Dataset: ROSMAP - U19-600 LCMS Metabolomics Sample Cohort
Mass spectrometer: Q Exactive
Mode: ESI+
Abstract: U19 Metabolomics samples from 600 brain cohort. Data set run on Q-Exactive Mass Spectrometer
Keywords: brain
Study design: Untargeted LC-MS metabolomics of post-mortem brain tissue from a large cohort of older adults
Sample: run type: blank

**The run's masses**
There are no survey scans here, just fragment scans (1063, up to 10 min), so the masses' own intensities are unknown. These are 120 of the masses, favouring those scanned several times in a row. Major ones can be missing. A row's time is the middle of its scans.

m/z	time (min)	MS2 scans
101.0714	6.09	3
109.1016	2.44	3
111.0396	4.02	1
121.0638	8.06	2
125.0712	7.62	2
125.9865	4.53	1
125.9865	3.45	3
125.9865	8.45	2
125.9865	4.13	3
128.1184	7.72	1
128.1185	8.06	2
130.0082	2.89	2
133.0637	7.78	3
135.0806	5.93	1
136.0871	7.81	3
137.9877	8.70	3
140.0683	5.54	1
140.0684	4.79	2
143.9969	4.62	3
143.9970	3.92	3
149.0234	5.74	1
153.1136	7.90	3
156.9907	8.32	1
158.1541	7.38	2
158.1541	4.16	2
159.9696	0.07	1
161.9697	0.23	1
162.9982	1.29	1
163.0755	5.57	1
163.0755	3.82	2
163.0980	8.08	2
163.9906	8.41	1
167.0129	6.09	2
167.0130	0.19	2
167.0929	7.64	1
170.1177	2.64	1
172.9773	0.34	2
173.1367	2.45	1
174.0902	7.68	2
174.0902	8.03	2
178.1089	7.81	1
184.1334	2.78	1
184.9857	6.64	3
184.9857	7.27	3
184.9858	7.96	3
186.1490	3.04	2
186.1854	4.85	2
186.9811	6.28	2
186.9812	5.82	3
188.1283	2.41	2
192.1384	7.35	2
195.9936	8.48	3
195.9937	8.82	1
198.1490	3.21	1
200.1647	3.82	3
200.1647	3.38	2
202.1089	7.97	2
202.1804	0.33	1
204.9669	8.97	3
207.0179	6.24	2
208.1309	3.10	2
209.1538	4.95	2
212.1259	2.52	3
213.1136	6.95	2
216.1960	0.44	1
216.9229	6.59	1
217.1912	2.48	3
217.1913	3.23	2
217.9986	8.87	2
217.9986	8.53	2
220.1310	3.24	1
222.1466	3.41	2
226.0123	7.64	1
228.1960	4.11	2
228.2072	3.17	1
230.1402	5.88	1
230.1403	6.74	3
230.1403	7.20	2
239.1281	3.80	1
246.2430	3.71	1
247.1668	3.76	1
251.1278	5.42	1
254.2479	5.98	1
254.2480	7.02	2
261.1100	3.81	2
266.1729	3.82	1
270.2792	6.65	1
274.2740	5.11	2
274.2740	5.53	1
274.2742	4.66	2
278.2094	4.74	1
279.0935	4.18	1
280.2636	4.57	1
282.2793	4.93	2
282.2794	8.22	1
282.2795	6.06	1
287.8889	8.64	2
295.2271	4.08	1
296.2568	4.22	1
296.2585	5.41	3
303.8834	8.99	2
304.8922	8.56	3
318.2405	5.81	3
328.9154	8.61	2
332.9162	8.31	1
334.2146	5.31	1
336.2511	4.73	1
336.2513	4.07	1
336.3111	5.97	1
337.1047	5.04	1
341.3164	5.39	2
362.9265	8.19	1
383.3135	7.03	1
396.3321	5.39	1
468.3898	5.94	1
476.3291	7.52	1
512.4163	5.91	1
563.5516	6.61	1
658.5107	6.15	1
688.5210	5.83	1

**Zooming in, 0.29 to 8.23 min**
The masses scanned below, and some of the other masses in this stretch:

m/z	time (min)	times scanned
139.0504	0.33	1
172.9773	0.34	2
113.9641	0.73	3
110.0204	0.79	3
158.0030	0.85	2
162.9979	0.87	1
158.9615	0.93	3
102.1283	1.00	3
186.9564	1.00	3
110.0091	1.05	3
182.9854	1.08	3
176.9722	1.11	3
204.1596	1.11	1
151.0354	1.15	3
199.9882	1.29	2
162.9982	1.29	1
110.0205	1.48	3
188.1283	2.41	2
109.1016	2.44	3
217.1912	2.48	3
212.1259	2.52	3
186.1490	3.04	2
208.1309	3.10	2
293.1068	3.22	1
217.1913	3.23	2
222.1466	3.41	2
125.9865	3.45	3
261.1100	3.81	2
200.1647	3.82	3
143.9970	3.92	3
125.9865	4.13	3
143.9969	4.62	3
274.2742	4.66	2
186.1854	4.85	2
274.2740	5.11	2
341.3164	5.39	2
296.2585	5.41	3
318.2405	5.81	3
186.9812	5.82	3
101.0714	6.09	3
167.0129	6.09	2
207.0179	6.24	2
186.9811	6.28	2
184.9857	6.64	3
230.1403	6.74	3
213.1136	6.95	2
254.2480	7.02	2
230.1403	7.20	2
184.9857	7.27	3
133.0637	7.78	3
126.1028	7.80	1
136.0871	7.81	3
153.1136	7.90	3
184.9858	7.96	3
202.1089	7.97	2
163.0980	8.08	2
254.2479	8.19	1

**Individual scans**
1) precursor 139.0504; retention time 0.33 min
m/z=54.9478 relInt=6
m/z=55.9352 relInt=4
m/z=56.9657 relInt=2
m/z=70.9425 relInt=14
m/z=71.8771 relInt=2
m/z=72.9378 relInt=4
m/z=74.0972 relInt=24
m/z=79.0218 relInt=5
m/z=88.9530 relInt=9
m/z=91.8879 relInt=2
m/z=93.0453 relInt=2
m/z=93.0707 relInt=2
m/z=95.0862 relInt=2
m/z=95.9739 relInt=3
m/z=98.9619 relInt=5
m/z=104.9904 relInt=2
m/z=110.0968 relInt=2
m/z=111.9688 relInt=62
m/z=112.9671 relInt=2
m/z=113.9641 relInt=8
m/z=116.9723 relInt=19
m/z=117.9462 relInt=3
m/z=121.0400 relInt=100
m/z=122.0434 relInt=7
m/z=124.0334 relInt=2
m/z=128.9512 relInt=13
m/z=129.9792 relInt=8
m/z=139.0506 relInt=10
Ion C6H7N2O2+, likely [M+H]+ of C6H6N2O2; structure open. Much of the strong signal is not assigned to this ion.

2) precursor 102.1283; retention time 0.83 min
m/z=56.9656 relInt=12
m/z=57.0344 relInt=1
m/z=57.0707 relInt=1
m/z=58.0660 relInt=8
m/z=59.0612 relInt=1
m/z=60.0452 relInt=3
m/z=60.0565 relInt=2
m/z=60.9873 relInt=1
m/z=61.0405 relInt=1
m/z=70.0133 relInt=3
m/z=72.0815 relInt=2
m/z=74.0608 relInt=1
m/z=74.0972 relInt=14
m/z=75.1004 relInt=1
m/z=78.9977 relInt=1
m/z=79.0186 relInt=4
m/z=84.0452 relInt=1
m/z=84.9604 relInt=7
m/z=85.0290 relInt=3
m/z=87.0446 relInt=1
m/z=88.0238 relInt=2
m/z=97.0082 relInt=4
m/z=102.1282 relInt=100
Tentatively Triethylamine, CCN(CC)CC (C6H15N, [M+H]+).

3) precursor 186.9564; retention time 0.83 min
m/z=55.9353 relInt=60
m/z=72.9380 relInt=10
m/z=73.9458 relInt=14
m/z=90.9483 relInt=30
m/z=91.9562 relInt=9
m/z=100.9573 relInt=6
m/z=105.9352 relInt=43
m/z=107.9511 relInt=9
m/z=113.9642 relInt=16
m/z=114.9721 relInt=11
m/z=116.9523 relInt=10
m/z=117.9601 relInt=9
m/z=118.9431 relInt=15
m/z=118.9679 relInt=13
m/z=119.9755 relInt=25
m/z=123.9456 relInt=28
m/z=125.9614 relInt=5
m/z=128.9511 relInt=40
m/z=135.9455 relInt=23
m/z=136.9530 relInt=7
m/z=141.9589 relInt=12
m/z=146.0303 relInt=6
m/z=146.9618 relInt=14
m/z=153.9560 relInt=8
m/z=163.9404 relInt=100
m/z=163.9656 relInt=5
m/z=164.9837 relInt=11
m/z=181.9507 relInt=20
Reads as inorganic or metal-containing ion. Estimated probability 0.80.

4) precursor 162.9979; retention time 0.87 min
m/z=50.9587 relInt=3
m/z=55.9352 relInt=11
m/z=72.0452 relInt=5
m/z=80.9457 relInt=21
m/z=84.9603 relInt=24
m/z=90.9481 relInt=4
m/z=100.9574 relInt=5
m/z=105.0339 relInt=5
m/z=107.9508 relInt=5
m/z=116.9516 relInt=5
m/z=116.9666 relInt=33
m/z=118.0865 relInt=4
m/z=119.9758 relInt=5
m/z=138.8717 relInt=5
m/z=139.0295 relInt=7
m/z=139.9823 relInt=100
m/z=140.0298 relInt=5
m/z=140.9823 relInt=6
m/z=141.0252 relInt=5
Reads as inorganic or metal-containing ion. Estimated probability 0.80.

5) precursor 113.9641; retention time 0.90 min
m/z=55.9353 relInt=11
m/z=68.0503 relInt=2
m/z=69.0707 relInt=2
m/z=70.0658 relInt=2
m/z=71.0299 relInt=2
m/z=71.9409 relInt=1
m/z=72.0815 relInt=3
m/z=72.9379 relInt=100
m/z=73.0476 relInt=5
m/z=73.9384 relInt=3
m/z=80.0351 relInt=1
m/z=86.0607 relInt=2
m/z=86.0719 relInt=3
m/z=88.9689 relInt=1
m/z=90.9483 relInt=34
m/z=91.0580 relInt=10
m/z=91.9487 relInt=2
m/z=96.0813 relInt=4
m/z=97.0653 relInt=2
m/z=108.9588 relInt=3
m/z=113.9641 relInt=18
Likely iron adduct ion: FeC2H4NO+. Estimated probability 0.97.

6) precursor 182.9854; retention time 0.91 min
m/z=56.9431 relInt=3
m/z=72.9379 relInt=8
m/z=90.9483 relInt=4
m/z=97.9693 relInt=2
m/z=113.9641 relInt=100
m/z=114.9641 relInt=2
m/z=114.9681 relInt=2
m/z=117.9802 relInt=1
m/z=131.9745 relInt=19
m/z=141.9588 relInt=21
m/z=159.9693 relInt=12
Reads as inorganic or metal-containing ion. Estimated probability 0.80.

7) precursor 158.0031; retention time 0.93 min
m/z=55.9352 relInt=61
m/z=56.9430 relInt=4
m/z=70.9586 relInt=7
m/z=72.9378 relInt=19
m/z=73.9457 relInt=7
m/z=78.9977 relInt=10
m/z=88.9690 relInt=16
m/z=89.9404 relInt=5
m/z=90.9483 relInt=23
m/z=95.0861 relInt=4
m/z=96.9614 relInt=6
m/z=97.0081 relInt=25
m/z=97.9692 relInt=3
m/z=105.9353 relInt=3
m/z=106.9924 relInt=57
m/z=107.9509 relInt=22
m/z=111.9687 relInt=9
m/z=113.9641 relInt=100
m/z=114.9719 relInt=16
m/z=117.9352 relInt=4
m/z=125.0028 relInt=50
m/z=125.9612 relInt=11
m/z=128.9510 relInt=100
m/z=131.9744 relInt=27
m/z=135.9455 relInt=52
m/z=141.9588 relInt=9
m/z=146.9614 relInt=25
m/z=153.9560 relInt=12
Reads as inorganic or metal-containing ion. Estimated probability 0.80.

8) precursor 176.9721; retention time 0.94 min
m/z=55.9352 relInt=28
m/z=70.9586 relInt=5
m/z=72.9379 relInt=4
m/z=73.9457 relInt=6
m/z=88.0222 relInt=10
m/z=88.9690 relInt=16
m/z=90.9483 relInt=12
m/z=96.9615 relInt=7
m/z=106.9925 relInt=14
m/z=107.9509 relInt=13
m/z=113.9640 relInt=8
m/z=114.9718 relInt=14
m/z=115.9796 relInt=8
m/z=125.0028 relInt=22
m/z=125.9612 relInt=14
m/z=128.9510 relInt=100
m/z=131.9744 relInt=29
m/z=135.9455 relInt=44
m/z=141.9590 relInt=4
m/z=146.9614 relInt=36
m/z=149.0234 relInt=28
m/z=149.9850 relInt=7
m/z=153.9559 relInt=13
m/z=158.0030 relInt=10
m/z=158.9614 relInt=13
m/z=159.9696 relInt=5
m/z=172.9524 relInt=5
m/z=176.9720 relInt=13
Reads as inorganic or metal-containing ion. Estimated probability 0.80.

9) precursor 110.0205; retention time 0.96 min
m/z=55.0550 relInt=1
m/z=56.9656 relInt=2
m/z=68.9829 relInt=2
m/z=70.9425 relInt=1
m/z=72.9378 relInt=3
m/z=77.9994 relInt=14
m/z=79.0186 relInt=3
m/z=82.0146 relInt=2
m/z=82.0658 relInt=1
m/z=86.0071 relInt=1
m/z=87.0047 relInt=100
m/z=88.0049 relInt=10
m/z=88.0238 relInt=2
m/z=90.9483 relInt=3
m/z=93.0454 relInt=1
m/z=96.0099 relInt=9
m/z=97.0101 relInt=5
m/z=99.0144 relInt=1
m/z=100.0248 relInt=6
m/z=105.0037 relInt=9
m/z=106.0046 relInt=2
Reads as inorganic or metal-containing ion. A better scan would help confirm this. Estimated probability 0.89.

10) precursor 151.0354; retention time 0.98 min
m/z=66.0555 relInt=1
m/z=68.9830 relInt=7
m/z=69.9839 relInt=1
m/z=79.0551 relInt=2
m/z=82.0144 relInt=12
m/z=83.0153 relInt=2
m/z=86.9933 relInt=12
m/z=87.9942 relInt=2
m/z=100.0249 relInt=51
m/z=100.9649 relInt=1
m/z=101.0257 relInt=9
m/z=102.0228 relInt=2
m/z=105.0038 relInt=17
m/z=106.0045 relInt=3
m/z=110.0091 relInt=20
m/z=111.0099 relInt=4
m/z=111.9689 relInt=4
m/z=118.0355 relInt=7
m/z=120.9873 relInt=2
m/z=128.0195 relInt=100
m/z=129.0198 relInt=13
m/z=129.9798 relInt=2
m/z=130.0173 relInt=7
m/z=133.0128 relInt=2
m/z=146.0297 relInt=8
Likely magnesium adduct ion: MgC5H7N2O2+. Estimated probability 0.79.

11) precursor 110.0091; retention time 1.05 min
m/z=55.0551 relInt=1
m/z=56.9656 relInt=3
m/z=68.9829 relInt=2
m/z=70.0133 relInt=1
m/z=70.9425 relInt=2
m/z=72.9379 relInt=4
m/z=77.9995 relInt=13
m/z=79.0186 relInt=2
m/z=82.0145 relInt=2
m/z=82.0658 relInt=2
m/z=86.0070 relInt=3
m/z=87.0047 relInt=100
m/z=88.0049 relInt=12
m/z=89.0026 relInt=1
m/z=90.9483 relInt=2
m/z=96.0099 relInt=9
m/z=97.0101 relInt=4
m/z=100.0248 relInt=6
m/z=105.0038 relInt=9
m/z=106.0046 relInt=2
Likely magnesium adduct ion: MgC3H4NO2+. Estimated probability 0.94.

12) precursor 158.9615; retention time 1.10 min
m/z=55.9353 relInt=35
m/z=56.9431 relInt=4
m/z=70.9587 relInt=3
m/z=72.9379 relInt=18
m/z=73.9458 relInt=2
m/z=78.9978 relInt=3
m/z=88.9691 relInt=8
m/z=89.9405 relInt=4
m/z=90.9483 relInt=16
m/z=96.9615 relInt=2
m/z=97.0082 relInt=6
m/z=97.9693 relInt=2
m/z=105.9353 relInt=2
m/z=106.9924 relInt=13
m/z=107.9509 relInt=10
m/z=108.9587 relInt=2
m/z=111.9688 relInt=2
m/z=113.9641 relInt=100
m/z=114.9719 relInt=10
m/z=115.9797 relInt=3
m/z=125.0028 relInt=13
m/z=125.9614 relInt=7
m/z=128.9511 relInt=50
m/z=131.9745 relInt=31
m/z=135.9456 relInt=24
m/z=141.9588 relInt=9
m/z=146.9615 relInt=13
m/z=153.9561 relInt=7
Reads as salt cluster ion. Estimated probability 0.80.

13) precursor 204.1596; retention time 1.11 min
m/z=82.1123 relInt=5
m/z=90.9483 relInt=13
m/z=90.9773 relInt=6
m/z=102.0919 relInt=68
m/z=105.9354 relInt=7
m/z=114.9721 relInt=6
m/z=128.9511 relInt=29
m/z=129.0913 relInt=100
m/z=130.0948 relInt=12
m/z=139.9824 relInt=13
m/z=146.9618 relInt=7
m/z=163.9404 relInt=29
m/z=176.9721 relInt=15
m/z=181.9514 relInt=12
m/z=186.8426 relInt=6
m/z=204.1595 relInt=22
Best ion formula, uncertain: C10H22NO3+. Estimated probability 0.81.
Peak formulas, by exact mass: 204.1595 precursor; 129.0913 C7H13O2+ (C3H9NO lost); 102.0919 C5H12NO+

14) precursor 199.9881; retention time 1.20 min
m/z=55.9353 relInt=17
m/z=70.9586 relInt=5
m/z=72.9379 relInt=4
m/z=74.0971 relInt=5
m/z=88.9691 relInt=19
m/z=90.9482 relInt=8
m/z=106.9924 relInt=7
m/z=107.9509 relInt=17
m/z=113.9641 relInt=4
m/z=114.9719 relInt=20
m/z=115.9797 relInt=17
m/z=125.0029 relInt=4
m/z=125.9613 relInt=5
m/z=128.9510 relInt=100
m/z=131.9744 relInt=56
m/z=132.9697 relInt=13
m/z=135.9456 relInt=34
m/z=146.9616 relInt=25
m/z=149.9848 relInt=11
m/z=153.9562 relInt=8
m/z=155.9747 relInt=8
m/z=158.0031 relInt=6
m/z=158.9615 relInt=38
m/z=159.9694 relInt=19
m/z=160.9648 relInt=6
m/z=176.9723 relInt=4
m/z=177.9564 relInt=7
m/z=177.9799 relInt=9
Reads as inorganic or metal-containing ion. Estimated probability 0.80.

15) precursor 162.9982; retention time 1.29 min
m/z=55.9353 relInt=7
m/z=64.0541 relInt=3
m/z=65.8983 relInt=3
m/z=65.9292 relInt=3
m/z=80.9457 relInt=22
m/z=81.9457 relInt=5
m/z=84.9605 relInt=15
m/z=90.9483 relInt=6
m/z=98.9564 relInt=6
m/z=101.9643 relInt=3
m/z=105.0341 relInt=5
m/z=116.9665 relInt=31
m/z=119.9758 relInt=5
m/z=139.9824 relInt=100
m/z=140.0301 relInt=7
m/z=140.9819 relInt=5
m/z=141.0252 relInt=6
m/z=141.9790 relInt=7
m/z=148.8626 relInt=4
Reads as inorganic or metal-containing ion. Estimated probability 0.80.

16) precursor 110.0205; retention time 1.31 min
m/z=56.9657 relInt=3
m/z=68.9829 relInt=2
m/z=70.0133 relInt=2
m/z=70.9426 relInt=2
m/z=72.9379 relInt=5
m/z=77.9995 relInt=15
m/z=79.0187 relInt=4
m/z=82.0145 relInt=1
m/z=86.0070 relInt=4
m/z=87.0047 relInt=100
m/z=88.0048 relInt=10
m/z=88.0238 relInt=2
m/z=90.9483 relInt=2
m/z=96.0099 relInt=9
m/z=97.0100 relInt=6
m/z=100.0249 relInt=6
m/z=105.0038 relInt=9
Reads as inorganic or metal-containing ion. A better scan would help confirm this. Estimated probability 0.89.

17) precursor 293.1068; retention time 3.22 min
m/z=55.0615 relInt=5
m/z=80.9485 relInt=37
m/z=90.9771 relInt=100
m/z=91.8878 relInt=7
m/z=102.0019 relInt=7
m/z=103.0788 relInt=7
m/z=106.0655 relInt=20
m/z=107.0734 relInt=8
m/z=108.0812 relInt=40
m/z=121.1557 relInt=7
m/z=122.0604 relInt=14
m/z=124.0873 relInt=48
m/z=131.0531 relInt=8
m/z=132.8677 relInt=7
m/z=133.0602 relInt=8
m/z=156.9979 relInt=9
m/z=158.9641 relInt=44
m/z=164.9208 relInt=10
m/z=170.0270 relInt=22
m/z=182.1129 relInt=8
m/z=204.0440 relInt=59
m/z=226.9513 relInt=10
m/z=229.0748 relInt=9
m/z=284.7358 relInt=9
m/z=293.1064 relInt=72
No confident formula. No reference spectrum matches.

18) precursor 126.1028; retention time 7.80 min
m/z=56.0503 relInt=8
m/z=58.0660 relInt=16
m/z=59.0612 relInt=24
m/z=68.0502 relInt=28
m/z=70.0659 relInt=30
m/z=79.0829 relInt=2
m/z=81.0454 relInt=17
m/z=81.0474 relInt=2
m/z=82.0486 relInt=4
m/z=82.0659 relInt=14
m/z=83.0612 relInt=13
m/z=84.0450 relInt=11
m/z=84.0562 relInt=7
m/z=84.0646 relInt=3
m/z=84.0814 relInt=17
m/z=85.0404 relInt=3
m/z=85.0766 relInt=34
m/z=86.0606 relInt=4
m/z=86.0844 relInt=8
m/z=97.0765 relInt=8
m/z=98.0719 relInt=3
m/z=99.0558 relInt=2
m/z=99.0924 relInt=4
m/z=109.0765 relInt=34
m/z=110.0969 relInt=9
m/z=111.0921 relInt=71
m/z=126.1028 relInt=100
Composition C6H12N3+; not identified further. Estimated probability 1.00.
Peak formulas, by exact mass: 126.1028 precursor; 109.0765 C6H9N2+ (NH3 lost); 99.0924 C5H11N2+ (HCN lost); 98.0719 C4H8N3+ (C2H4 lost); 97.0765 C5H9N2+ (CH3N lost); 85.0766 C4H9N2+ (C2H3N lost); 84.0814 C5H10N+ (CH2N2 lost); 84.0562 C3H6N3+ (C3H6 lost); 83.0612 C4H7N2+ (C2H5N lost); 82.0659 C5H8N+ (CH4N2 lost); 81.0454 C4H5N2+ (C2H7N lost); 70.0659 C4H8N+ (C2H4N2 lost); 68.0502 C4H6N+ (C2H6N2 lost); 59.0612 C2H7N2+ (C4H5N lost); 58.0660 C3H8N+ (C3H4N2 lost); 56.0503 C3H6N+ (C3H6N2 lost)

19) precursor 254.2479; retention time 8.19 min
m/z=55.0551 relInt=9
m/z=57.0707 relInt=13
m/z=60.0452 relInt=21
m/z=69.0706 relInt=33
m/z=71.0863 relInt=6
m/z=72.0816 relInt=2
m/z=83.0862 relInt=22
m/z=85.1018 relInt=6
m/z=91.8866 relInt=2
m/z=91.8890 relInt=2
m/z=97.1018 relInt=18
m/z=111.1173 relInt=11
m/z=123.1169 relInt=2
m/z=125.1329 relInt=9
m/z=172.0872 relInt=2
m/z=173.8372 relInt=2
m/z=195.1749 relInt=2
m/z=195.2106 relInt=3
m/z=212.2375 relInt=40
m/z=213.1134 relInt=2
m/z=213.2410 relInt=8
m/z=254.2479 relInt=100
Ion C16H32NO+, likely [M+H]+ of C16H31NO; structure open. Estimated probability 0.81.
Peak formulas, by exact mass: 254.2479 precursor; 212.2375 C14H30N+ (C2H2O lost); 195.2106 C14H27+ (C2H5NO lost); 195.1749 C13H23O+ (C3H9N lost); 125.1329 C9H17+; 123.1169 C9H15+; 111.1173 C8H15+; 97.1018 C7H13+; 85.1018 C6H13+; 83.0862 C6H11+; 72.0816 C4H10N+; 71.0863 C5H11+; 69.0706 C5H9+; 60.0452 C2H6NO+; 57.0707 C4H9+; 55.0551 C4H7+

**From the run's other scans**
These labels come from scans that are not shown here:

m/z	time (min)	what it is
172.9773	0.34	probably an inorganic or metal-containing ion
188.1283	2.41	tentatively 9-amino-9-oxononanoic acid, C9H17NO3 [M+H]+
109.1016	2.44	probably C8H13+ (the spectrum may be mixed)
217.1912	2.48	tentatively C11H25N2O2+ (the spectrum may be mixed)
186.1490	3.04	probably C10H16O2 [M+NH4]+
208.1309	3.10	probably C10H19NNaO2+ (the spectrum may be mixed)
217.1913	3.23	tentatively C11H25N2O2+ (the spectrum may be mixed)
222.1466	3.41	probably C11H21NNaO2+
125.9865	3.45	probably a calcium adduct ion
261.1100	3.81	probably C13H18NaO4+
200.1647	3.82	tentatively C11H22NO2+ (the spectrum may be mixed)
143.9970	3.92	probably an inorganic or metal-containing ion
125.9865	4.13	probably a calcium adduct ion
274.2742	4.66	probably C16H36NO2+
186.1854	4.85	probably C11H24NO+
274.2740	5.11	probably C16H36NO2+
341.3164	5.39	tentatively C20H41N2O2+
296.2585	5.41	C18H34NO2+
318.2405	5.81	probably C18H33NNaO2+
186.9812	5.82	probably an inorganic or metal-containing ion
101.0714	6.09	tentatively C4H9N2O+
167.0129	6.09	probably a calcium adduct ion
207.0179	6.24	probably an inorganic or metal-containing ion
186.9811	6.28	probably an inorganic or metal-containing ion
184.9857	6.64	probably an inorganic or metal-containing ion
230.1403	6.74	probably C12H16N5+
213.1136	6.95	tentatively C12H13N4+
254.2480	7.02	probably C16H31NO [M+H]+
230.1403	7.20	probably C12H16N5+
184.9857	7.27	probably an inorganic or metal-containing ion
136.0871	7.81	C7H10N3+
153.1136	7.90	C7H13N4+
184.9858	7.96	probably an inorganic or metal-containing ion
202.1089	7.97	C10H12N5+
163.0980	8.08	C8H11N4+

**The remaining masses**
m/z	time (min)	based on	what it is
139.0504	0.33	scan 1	probably C6H6N2O2 [M+H]+ (the spectrum may be mixed)
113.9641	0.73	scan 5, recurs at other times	probably an iron adduct ion (perhaps background, or a peak's tail)
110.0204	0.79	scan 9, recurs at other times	probably an inorganic or metal-containing ion (perhaps background, or a peak's tail)
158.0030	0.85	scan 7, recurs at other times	probably an inorganic or metal-containing ion (perhaps background, or a peak's tail)
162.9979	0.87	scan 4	probably an inorganic or metal-containing ion
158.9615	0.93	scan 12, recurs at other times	probably a salt cluster ion (perhaps background, or a peak's tail)
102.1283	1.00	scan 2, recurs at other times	tentatively Triethylamine, C6H15N [M+H]+, usually a lab contaminant (perhaps background, or a peak's tail)
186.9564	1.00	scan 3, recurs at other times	probably an inorganic or metal-containing ion (perhaps background, or a peak's tail)
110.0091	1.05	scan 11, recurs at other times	probably a magnesium adduct ion (perhaps background, or a peak's tail)
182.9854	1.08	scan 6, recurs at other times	probably an inorganic or metal-containing ion (perhaps background, or a peak's tail)
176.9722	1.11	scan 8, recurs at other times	probably an inorganic or metal-containing ion (perhaps background, or a peak's tail)
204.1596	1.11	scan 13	tentatively C10H22NO3+
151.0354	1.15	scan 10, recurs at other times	probably a magnesium adduct ion (perhaps background, or a peak's tail)
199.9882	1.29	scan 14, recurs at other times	probably an inorganic or metal-containing ion (perhaps background, or a peak's tail)
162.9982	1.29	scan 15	probably an inorganic or metal-containing ion
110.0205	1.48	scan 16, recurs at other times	probably an inorganic or metal-containing ion (perhaps background, or a peak's tail)
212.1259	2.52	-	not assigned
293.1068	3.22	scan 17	not assigned
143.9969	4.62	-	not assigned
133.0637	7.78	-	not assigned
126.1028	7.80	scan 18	C6H12N3+
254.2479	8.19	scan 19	probably C16H31NO [M+H]+